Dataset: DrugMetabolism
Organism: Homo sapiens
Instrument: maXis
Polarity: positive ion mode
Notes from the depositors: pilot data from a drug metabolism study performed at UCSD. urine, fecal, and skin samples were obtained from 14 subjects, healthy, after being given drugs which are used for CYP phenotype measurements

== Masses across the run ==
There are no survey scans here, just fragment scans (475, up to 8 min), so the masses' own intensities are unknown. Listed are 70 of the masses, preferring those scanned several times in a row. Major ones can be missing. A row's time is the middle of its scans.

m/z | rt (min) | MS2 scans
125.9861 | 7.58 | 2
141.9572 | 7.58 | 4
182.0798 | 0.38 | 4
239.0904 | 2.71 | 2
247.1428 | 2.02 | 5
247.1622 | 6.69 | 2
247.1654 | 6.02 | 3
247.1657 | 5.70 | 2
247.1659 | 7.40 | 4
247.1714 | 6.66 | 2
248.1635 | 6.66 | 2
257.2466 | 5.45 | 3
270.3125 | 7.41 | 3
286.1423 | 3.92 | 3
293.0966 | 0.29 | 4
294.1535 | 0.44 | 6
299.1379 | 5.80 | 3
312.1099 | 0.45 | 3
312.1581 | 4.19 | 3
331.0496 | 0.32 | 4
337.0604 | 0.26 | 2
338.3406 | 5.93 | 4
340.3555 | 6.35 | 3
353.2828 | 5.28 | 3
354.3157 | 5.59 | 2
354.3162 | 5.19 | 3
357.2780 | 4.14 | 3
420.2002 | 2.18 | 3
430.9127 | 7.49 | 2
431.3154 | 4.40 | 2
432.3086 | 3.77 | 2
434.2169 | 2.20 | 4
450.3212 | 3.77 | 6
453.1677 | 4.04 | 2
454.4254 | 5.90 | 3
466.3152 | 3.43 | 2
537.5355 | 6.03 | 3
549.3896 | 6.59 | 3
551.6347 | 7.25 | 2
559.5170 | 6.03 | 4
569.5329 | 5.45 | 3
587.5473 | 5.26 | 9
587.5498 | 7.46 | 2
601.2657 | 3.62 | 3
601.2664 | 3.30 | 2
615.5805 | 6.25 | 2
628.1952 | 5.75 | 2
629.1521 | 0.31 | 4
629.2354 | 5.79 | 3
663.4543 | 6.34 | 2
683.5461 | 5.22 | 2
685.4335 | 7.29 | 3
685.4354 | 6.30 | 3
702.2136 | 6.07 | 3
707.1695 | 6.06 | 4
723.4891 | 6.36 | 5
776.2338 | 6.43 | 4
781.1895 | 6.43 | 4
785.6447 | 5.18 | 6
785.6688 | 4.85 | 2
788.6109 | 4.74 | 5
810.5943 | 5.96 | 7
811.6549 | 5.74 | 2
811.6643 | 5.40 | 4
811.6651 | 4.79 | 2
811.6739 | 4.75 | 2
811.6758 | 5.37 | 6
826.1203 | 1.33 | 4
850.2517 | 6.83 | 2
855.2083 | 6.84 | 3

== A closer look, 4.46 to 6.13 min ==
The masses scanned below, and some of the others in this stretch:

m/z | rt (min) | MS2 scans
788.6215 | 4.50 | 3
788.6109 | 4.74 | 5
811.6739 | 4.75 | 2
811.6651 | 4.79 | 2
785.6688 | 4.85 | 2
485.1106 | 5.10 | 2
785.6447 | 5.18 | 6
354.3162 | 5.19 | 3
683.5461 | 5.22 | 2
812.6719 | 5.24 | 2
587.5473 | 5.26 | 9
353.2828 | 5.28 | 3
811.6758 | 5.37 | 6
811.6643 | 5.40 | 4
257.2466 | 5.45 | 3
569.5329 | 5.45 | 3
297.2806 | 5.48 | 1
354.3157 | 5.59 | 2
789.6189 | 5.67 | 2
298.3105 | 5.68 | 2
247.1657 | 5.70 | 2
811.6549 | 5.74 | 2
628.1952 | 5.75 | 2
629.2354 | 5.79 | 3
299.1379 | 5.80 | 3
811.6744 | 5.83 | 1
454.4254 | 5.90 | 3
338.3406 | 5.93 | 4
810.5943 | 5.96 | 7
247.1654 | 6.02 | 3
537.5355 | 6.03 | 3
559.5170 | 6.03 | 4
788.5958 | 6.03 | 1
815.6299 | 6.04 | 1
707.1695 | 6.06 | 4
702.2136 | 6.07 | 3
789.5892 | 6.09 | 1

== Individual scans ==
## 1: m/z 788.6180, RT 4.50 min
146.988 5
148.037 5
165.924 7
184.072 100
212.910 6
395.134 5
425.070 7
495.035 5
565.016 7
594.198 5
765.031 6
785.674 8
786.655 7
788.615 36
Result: Fragments: 184.072 C5H15NO4P+, 148.037 C8H6NO2+. phosphatidylcholine; PC 36:1; C44H86NO8P; [M+H]+. Only the total of carbons and double bonds is known.

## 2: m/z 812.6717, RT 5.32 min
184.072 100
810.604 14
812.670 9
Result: Likely the lipid SM 42:3;O2 (C47H91N2O6P, [M+H]+). The selected precursor is its M+1 isotope peak.

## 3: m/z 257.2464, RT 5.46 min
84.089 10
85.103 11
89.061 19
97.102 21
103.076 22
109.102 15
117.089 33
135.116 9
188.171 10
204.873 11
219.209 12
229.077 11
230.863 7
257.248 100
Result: C16H33O2+; most likely C16H32O2 as [M+H]+. No structure assigned.
Structure candidates for C16H32O2 [M+H]+, most likely first: Methyl pentadecanoate, CCCCCCCCCCCCCCC(=O)OC 0.32; not listed 0.68

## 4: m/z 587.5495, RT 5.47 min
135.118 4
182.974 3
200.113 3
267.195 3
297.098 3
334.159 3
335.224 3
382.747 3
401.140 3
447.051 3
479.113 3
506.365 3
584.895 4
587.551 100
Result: Ion formula C36H72N2NaO2+; adduct and structure open. Another ion of the same compound would help confirm this.

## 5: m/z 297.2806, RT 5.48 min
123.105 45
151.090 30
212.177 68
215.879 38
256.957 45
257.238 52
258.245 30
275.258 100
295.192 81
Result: Tentative composition C19H37O2+. A better scan would help confirm this. Some main peaks are unassigned, so the spectrum may be mixed.

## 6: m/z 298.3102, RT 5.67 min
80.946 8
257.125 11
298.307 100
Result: Tentative composition C19H40NO+. A better scan would help confirm this.

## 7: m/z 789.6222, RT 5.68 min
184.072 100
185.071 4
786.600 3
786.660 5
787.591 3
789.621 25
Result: Tentative composition C44H87NO8P+. The selected precursor is its M+1 isotope peak.

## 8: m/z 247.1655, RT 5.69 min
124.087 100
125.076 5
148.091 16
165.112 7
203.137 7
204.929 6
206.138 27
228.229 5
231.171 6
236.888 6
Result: Tentative composition C12H19N6+. A better scan would help confirm this.

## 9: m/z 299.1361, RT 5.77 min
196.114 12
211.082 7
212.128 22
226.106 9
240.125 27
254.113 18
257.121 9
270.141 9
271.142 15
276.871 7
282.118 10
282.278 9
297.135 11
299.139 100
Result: Losses from the precursor: CO to 271.142, CH3NO to 254.113. No confident formula. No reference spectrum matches.

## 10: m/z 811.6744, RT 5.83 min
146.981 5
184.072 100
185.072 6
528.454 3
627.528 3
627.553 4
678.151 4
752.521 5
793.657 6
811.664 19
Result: Assigned product ions: 793.657 C47H90N2O5P+, 184.072 C5H15NO4P+. Likely the lipid SM 42:3;O2 (C47H91N2O6P, [M+H]+).

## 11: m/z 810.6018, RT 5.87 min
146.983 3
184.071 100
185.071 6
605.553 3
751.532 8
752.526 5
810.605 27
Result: Peaks explained: 751.532 C43H76O8P+, 184.071 C5H15NO4P+. C46H85NO8P+; most likely C46H84NO8P as [M+H]+. No structure assigned.

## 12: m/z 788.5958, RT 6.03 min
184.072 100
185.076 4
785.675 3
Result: Tentative composition C43H84N2O8P+. The selected precursor is its M+1 isotope peak.

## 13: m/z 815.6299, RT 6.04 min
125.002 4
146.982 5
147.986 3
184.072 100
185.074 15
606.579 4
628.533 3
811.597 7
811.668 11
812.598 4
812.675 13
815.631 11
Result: Tentative composition C45H88N2O8P+.

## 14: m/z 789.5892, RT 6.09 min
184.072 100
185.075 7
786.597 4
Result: C46H82N2O6P+; most likely C46H81N2O6P as [M+H]+. No structure assigned.

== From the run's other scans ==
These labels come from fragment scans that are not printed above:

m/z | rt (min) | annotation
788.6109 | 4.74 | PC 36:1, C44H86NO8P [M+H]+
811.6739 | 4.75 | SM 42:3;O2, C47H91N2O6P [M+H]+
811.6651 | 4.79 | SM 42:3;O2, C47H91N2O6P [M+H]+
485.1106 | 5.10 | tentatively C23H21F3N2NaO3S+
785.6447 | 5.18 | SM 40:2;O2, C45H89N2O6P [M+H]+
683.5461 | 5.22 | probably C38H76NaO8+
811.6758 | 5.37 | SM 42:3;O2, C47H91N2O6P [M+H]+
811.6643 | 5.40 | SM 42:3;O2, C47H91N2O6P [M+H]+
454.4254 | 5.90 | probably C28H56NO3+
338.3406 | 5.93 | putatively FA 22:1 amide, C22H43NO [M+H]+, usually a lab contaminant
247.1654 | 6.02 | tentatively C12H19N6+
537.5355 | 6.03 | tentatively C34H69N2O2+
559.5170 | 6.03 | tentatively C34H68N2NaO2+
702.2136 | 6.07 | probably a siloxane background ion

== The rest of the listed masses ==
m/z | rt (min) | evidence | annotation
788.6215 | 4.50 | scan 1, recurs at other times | PC 36:1, C44H86NO8P [M+H]+ (perhaps background, or a peak's tail)
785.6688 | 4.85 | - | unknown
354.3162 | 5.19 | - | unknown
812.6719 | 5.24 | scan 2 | perhaps an isotope peak of C47H92N2O6P+
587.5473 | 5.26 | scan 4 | probably C36H72N2NaO2+
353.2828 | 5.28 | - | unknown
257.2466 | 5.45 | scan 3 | probably C16H32O2 [M+H]+
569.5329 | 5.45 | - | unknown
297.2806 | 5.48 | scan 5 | tentatively C19H37O2+ (the spectrum may be mixed)
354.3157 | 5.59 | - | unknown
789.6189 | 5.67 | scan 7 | perhaps an isotope peak of C44H87NO8P+
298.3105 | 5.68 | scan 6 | tentatively C19H40NO+
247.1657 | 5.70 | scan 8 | tentatively C12H19N6+
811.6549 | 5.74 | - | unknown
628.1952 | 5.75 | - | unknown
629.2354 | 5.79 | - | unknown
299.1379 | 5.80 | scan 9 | unknown
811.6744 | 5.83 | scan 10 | likely SM 42:3;O2, C47H91N2O6P [M+H]+
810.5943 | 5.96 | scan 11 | probably C46H84NO8P [M+H]+
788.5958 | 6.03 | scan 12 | perhaps an isotope peak of C43H84N2O8P+
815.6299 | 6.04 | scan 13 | tentatively C45H88N2O8P+
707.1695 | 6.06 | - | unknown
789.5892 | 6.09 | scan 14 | probably C46H81N2O6P [M+H]+